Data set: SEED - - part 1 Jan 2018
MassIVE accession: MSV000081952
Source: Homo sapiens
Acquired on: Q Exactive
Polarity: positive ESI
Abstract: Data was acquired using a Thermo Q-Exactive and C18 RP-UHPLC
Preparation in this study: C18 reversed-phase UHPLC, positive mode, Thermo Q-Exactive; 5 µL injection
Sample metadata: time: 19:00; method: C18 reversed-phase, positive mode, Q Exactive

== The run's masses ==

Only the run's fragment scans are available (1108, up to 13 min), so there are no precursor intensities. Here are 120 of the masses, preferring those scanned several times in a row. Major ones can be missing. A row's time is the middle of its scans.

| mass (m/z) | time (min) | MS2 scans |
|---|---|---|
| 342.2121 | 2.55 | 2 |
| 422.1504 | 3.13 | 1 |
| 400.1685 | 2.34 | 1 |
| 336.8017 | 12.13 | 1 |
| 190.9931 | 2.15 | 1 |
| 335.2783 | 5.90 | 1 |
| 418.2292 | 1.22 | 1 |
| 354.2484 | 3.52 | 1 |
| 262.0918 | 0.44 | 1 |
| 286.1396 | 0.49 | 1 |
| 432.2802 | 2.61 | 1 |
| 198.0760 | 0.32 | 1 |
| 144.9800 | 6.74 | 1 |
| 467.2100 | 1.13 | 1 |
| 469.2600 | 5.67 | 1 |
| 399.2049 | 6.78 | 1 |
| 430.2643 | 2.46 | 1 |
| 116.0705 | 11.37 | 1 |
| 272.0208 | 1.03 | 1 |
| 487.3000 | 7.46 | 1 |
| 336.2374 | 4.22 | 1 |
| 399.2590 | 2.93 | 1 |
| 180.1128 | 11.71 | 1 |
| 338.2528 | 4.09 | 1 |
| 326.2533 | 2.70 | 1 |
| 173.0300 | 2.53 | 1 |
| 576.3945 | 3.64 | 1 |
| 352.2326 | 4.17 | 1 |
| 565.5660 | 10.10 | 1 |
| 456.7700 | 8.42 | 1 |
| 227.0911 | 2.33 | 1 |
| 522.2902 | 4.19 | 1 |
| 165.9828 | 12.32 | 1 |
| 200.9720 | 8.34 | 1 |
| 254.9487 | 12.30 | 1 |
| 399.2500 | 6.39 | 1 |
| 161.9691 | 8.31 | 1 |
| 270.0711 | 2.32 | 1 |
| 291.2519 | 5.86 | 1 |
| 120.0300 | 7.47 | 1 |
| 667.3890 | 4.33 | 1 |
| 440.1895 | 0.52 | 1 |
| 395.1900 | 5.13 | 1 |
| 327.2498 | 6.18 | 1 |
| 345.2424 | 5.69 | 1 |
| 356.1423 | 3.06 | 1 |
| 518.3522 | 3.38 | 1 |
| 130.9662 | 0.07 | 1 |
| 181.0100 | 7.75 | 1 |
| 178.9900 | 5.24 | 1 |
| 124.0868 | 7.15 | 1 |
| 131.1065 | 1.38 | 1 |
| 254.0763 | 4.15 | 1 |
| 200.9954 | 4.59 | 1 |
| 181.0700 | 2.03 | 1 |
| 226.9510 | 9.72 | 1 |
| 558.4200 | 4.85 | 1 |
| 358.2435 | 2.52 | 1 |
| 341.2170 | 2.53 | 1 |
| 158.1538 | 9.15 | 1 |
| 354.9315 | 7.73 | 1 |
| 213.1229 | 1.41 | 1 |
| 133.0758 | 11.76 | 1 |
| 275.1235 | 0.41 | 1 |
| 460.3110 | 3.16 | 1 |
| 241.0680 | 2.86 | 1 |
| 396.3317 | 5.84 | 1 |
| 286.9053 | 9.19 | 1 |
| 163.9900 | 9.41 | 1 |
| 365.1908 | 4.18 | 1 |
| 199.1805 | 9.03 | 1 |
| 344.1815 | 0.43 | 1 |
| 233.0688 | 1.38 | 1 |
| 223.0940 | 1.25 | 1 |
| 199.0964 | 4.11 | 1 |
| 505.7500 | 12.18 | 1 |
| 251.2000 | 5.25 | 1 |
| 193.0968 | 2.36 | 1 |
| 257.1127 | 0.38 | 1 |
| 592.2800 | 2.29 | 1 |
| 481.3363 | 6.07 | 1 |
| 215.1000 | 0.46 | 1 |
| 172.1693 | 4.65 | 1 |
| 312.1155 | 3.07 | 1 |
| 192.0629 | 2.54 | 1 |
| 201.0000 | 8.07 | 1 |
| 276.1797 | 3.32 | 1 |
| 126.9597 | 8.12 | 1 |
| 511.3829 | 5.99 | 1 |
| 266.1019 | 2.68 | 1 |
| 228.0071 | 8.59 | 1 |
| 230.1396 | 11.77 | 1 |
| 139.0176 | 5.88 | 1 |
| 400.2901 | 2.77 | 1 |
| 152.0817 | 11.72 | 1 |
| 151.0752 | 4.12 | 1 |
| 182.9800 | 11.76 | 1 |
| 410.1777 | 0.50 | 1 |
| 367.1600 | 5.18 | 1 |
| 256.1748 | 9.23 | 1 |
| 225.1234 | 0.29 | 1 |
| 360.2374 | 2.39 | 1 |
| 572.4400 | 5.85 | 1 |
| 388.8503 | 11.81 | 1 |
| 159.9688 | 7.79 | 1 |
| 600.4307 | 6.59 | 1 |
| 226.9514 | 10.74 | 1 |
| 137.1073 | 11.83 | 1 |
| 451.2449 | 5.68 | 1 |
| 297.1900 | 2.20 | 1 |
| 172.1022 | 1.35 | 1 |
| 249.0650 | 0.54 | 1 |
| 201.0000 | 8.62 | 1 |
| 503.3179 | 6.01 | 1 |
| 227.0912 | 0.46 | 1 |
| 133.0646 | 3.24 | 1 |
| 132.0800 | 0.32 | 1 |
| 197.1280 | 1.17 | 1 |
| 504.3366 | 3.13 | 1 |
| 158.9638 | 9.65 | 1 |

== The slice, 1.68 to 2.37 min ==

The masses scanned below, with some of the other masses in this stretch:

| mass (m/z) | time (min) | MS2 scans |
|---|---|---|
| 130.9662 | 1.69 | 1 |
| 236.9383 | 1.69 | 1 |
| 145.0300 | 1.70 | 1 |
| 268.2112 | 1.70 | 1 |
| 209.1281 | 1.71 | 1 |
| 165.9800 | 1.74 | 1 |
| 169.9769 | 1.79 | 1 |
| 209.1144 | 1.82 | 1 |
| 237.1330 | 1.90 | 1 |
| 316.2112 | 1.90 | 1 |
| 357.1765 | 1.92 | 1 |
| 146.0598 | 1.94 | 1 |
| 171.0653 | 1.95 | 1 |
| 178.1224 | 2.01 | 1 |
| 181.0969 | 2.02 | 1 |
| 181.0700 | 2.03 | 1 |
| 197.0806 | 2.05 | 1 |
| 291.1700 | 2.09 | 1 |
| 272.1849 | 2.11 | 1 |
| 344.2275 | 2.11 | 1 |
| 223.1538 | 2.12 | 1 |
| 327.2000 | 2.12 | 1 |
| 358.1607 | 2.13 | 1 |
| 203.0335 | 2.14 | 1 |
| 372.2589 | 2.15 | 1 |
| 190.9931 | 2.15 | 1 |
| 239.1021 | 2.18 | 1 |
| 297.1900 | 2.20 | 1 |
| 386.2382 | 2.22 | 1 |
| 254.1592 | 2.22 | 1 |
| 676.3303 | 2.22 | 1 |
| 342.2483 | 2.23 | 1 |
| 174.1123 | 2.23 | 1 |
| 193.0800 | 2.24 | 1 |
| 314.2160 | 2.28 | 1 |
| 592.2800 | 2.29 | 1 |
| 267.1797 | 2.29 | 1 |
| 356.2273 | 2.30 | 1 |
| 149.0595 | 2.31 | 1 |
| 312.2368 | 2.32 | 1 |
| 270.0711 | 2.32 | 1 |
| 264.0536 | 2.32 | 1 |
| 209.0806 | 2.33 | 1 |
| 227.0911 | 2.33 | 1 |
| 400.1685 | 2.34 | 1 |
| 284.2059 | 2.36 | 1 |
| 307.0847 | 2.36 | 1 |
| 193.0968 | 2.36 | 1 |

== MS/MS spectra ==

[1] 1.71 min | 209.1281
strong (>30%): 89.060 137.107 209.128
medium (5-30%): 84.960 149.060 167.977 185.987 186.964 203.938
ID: Ion formula probably C11H17N2O2+.
Fragment ions:
209.128: precursor
149.060: C9H9O2+ loss of C2H8N2
137.107: C8H13N2+ loss of C3H4O2

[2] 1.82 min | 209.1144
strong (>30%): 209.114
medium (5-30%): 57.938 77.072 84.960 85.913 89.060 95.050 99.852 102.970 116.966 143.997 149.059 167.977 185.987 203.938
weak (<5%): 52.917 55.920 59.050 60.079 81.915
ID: Ion formula probably C10H18NaO3+. The call may need more than this one scan.

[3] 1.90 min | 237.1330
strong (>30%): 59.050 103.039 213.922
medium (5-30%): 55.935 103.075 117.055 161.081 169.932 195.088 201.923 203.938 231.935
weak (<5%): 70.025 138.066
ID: Ion C10H21O6+, likely [M+H]+ of C10H20O6; structure open. Likely class: Carboxylic acids and derivatives.
Structure candidates for C10H20O6 [M+H]+, most likely first:
methyl 2-[2-[2-(2-methoxyethoxy)ethoxy]ethoxy]acetate, COCCOCCOCCOCC(=O)OC (24%)
2-methoxyethyl 2-[2-(2-methoxyethoxy)ethoxy]acetate, COCCOCCOCC(=O)OCCOC (11%)
none of these (65%)
Fragment ions:
161.081: C7H13O4+ loss of C3H8O2
117.055: C5H9O3+
103.075: C5H11O2+
103.039: C4H7O3+
59.050: C3H7O+

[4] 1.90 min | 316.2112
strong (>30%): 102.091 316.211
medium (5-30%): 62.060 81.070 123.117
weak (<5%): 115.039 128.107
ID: Ion C16H30NO5+, likely [M+H]+ of C16H29NO5; structure open.
Structure candidates for C16H29NO5 [M+H]+, most likely first:
COC(=O)CCC(=O)OCCN1C(C)(C)CC(O)CC1(C)C (11%)
CC1(C)CC(OC(=O)CCCC(=O)O)CC(C)(C)N1CCO (in silico) (3%)
COC(=O)CCC(=O)OC1CC(C)(C)N(CCO)C(C)(C)C1 (in silico) (3%)
none of these (83%)
Fragment ions:
316.211: precursor
128.107: C7H14NO+
123.117: C9H15+
115.039: C5H7O3+
102.091: C5H12NO+
81.070: C6H9+
62.060: C2H8NO+

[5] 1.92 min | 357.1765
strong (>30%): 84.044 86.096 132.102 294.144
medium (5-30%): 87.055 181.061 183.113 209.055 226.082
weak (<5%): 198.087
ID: Ion C15H25N4O6+, likely [M+H]+ of C15H24N4O6; structure open.
Fragment ions:
294.144: C14H20N3O4+ loss of CH5NO2
226.082: C9H12N3O4+
209.055: C9H9N2O4+
198.087: C8H12N3O3+
183.113: C9H15N2O2+
181.061: C8H9N2O3+
132.102: C6H14NO2+
87.055: C3H7N2O+
86.096: C5H12N+
84.044: C4H6NO+

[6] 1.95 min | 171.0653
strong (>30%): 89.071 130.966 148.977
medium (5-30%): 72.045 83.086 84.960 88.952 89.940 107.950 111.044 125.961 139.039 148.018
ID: Ion formula probably C8H11O4+. Some main peaks are unassigned, so the spectrum may be mixed.

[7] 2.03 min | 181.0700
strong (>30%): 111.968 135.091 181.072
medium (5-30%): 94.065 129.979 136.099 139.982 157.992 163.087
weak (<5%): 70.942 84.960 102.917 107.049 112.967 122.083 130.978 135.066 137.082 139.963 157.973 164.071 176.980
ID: Not annotated.

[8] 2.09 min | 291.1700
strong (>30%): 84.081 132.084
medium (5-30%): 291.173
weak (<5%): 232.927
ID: Ion formula probably C16H23N2O3+. Some main peaks are unassigned, so the spectrum may be mixed.

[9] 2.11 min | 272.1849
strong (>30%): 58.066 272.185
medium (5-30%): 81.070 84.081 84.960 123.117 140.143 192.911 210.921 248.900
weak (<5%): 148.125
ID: Ion C14H26NO4+, likely [M+H]+ of C14H25NO4; structure open.
Fragment ions:
272.185: precursor
140.143: C9H18N+
123.117: C9H15+
84.081: C5H10N+
81.070: C6H9+
58.066: C3H8N+

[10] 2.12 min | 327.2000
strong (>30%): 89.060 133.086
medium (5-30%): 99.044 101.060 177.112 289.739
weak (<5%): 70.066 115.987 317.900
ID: heptaethylene glycol, OCCOCCOCCOCCOCCOCCOCCO; C14H30O8, [M+H]+. No standard was run. Likely class: Organooxygen compounds.
Structure candidates for C14H30O8 [M+H]+, most likely first:
heptaethylene glycol, OCCOCCOCCOCCOCCOCCOCCO (94%)
none of these (6%)
Fragment ions:
177.112: C8H17O4+ (*CCOCCOCCOCCO)
133.086: C6H13O3+ (*CCOCCOCCO)
101.060: C5H9O2+
99.044: C5H7O2+
89.060: C4H9O2+ (*CCOCCO)

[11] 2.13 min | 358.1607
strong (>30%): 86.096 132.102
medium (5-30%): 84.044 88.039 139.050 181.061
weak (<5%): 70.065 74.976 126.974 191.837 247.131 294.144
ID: Ion C15H24N3O7+, likely [M+H]+ of C15H23N3O7; structure open.
Structure candidates for C15H23N3O7 [M+H]+, most likely first:
CCC(C)C(NC(=O)C(CC(=O)O)NC(=O)C1CCC(=O)N1)C(=O)O (in silico) (14%)
none of these (86%)
Fragment ions:
294.144: C14H20N3O4+ loss of CH2O2 + H2O
181.061: C8H9N2O3+
139.050: C6H7N2O2+
132.102: C6H14NO2+
88.039: C3H6NO2+
86.096: C5H12N+
84.044: C4H6NO+
70.065: C4H8N+

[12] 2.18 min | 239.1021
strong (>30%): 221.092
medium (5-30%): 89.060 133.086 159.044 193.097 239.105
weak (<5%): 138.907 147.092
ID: Ion C11H15N2O4+, likely [M+H]+ of C11H14N2O4; structure open.
Structure candidates for C11H14N2O4 [M+H]+, most likely first:
O=C(O)CCCc1cnc(CCC(=O)O)cn1 (in silico) (15%)
3-[5-(2-carboxyethyl)-6-methylpyrazin-2-yl]propanoic acid, Cc1nc(CCC(=O)O)cnc1CCC(=O)O (4%)
none of these (81%)
Fragment ions:
239.105: precursor
221.092: C11H13N2O3+ loss of H2O
193.097: C10H13N2O2+ loss of CH2O2
159.044: C10H7O2+
147.092: C9H11N2+ loss of C2H4O4
89.060: C4H9O2+

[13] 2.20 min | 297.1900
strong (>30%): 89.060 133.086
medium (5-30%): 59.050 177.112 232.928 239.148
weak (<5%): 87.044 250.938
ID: Ion C13H29O7+, likely [M+H]+ of C13H28O7; structure open. Likely class: Organooxygen compounds.
Structure candidates for C13H28O7 [M+H]+, most likely first:
hexaethylene glycol monomethyl ether, COCCOCCOCCOCCOCCOCCO (19%)
CC(CO)OCCOCCOCCOCCOCCO (in silico) (11%)
OCCCOCCOCCOCCOCCOCCO (10%)
CC(O)COCCOCCOCCOCCOCCO (9%)
none of these (51%)
Fragment ions:
239.148: C10H23O6+ loss of C3H6O
177.112: C8H17O4+
133.086: C6H13O3+
89.060: C4H9O2+
87.044: C4H7O2+
59.050: C3H7O+

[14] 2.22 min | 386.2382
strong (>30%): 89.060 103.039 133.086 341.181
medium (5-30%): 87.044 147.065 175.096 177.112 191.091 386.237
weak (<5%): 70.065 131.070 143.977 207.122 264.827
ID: Ion C16H36NO9+, likely [M+NH4]+ of C16H32O9; structure open.
Structure candidates for C16H32O9 [M+NH4]+, most likely first:
CCOC(=O)COCCOCCOCCOCCOCCOCCO (14%)
none of these (86%)
Fragment ions:
386.237: precursor
341.181: C14H29O9+ loss of C2H7N
207.122: C9H19O5+
191.091: C8H15O5+
177.112: C8H17O4+
175.096: C8H15O4+
147.065: C6H11O4+
133.086: C6H13O3+
131.070: C6H11O3+
103.039: C4H7O3+
89.060: C4H9O2+
87.044: C4H7O2+

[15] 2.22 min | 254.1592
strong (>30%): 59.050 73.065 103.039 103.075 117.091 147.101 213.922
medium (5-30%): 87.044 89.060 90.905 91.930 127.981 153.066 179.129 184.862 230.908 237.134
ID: Composition C10H24NO6+; not identified further.
Fragment ions:
237.134: C10H21O6+ loss of NH3
147.101: C7H15O3+
117.091: C6H13O2+
103.075: C5H11O2+
103.039: C4H7O3+
89.060: C4H9O2+
87.044: C4H7O2+
73.065: C4H9O+
59.050: C3H7O+

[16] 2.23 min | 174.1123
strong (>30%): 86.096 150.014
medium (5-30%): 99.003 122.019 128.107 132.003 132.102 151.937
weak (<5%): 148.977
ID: Ion C8H16NO3+, likely [M+H]+ of C8H15NO3; structure open. Likely class: Carboxylic acids and derivatives.
Structure candidates for C8H15NO3 [M+H]+, most likely first:
N-acetyl-l-leucine, CC(=O)NC(CC(C)C)C(=O)O (19%)
N-Acetyl-allo-isoleucine, CCC(C)C(NC(C)=O)C(=O)O (12%)
N-acetyl-d-norleucine, CCCCC(NC(C)=O)C(=O)O (10%)
none of these (59%)
Fragment ions:
132.102: C6H14NO2+ loss of C2H2O
128.107: C7H14NO+ loss of CH2O2
86.096: C5H12N+ loss of C3H4O3

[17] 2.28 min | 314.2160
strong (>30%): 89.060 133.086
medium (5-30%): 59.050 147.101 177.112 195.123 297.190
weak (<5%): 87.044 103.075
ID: Comes out with scan 13, and the two masses fit one molecule, C13H28O7, as [M+H]+ there and [M+NH4]+ here. So this ion is probably C13H32NO7+.
Fragment ions:
297.190: C13H29O7+ loss of NH3
195.123: C8H19O5+
147.101: C7H15O3+
133.086: C6H13O3+
103.075: C5H11O2+
89.060: C4H9O2+
87.044: C4H7O2+
59.050: C3H7O+

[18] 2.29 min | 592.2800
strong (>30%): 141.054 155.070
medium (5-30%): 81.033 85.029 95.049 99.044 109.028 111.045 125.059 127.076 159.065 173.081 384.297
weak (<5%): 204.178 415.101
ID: Ion C23H46NO16+, likely [M+NH4]+ of C23H42O16; structure open. Likely class: Organooxygen compounds.
Fragment ions:
173.081: C8H13O4+
159.065: C7H11O4+
155.070: C8H11O3+
141.054: C7H9O3+
127.076: C7H11O2+
125.059: C7H9O2+
111.045: C6H7O2+
109.028: C6H5O2+
99.044: C5H7O2+
95.049: C6H7O+
85.029: C4H5O2+
81.033: C5H5O+

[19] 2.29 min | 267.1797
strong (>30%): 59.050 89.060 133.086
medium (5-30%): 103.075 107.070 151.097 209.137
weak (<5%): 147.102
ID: Composition C12H27O6+; not identified further. Likely class: Organooxygen compounds.
Fragment ions:
209.137: C9H21O5+ loss of C3H6O
151.097: C6H15O4+
147.102: C7H15O3+
133.086: C6H13O3+
107.070: C4H11O3+
103.075: C5H11O2+
89.060: C4H9O2+
59.050: C3H7O+

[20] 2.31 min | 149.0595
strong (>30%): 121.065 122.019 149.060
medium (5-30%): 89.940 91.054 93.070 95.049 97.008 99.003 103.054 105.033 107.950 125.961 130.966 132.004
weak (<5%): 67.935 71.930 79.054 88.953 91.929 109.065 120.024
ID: Composition C9H9O2+; not identified further.

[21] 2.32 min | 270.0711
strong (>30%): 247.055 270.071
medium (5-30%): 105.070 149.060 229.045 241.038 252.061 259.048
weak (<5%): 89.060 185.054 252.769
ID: Mass differences fit H2O to 252.061. Small ions: 89.060 C4H9O2+.

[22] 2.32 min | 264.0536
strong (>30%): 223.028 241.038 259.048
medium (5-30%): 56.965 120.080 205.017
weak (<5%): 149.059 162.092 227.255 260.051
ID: Likely metal adduct ion.

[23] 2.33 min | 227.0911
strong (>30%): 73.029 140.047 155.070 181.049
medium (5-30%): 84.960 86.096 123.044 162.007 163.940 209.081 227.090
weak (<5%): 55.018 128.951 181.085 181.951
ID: Formula only (level 4): C11H14O5, [M+H]+.
Fragment ions:
227.090: precursor
209.081: C11H13O4+ loss of H2O
181.049: C9H9O4+ loss of C2H6O
155.070: C8H11O3+ loss of C3H4O2
140.047: C7H8O3+•
123.044: C7H7O2+
73.029: C3H5O2+
55.018: C3H3O+

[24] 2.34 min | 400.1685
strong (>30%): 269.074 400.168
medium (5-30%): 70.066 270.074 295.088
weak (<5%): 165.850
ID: Tentatively 7-Hydroxy Quetiapine, OCCOCCN1CCN(C2=Nc3ccc(O)cc3Sc3ccccc32)CC1 (C21H25N3O3S, [M+H]+). Likely class: Benzothiazepines.
Structure candidates for C21H25N3O3S [M+H]+, most likely first:
7-Hydroxy Quetiapine, OCCOCCN1CCN(C2=Nc3ccc(O)cc3Sc3ccccc32)CC1 (65%)
Quetiapine Sulfoxide, [O-][S+]1c2ccccc2N=C(N2CCN(CCOCCO)CC2)c2ccccc21 (6%)
OCCOCCN1CCN(C2=Nc3cc(O)ccc3Sc3ccccc32)CC1 (4%)
none of these (25%)
Fragment ions:
400.168: precursor
295.088: C17H15N2OS+
269.074: C15H13N2OS+
70.066: C4H8N+

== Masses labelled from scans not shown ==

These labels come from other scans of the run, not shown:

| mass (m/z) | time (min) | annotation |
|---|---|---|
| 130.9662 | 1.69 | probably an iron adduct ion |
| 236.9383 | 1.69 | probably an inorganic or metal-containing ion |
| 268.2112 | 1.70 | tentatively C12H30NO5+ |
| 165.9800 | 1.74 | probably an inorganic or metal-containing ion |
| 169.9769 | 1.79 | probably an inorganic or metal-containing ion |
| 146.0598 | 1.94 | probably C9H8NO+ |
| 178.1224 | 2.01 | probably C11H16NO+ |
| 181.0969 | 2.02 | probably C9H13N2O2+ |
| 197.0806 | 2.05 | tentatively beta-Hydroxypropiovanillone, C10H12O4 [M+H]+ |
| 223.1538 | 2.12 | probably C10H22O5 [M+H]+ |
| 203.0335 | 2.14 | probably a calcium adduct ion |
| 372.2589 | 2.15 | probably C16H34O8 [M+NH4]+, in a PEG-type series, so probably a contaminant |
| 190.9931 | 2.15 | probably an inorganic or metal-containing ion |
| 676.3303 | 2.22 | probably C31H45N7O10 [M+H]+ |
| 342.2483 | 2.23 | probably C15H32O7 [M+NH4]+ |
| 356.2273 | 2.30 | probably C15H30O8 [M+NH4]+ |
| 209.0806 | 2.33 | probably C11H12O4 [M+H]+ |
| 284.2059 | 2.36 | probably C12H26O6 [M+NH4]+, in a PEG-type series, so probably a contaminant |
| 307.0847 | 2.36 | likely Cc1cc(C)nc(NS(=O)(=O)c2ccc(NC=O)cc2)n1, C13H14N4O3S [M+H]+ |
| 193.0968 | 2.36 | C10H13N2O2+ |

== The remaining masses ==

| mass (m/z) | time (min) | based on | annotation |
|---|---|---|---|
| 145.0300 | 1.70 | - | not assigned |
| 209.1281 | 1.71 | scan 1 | tentatively C11H17N2O2+ |
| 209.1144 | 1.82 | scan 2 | tentatively C10H18NaO3+ |
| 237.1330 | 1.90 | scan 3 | probably C10H20O6 [M+H]+ |
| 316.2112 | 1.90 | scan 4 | probably C16H29NO5 [M+H]+ |
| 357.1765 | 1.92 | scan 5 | probably C15H24N4O6 [M+H]+ |
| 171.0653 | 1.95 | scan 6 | tentatively C8H11O4+ (the spectrum may be mixed) |
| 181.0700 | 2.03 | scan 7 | not assigned |
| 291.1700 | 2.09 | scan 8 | tentatively C16H23N2O3+ (the spectrum may be mixed) |
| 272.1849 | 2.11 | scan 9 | probably C14H25NO4 [M+H]+ |
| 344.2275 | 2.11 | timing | probably [M+NH4]+ of the molecule that gives 327.2000 (heptaethylene glycol), usually a lab contaminant |
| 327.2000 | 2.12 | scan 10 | heptaethylene glycol, C14H30O8 [M+H]+, usually a lab contaminant |
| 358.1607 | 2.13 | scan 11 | probably C15H23N3O7 [M+H]+ |
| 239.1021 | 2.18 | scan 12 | probably C11H14N2O4 [M+H]+ |
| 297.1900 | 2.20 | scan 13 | probably C13H28O7 [M+H]+ |
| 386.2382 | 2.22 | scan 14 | probably C16H32O9 [M+NH4]+ |
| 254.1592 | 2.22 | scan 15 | C10H24NO6+ |
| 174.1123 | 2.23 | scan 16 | probably C8H15NO3 [M+H]+ |
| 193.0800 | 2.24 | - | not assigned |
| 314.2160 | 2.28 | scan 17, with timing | probably [M+NH4]+ of the molecule that gives 297.1900 (C13H28O7) |
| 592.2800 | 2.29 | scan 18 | probably C23H42O16 [M+NH4]+ |
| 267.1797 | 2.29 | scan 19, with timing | probably [M+H]+ of the molecule that gives 284.2059 (C12H26O6), in a PEG-type series, so probably a contaminant |
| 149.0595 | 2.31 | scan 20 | probably C9H9O2+ |
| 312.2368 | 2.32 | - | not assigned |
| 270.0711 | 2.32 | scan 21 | not assigned |
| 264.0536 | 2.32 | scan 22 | probably a metal adduct ion |
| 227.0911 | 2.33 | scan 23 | probably C11H14O5 [M+H]+ |
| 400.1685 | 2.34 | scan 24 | tentatively 7-Hydroxy Quetiapine, C21H25N3O3S [M+H]+ |

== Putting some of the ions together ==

- At 2.12 min, 2 masses probably come from one molecule, heptaethylene glycol (C14H30O8), usually a lab contaminant: 327.2000 [M+H]+ and 344.2275 [M+NH4]+.
- At 2.20 min, 2 masses probably come from one molecule, C13H28O7: 297.1900 [M+H]+ and 314.2160 [M+NH4]+.
- At 2.36 min, 2 masses probably come from one molecule, C12H26O6, in a PEG-type series, so probably a contaminant: 284.2059 [M+NH4]+ and 267.1797 [M+H]+.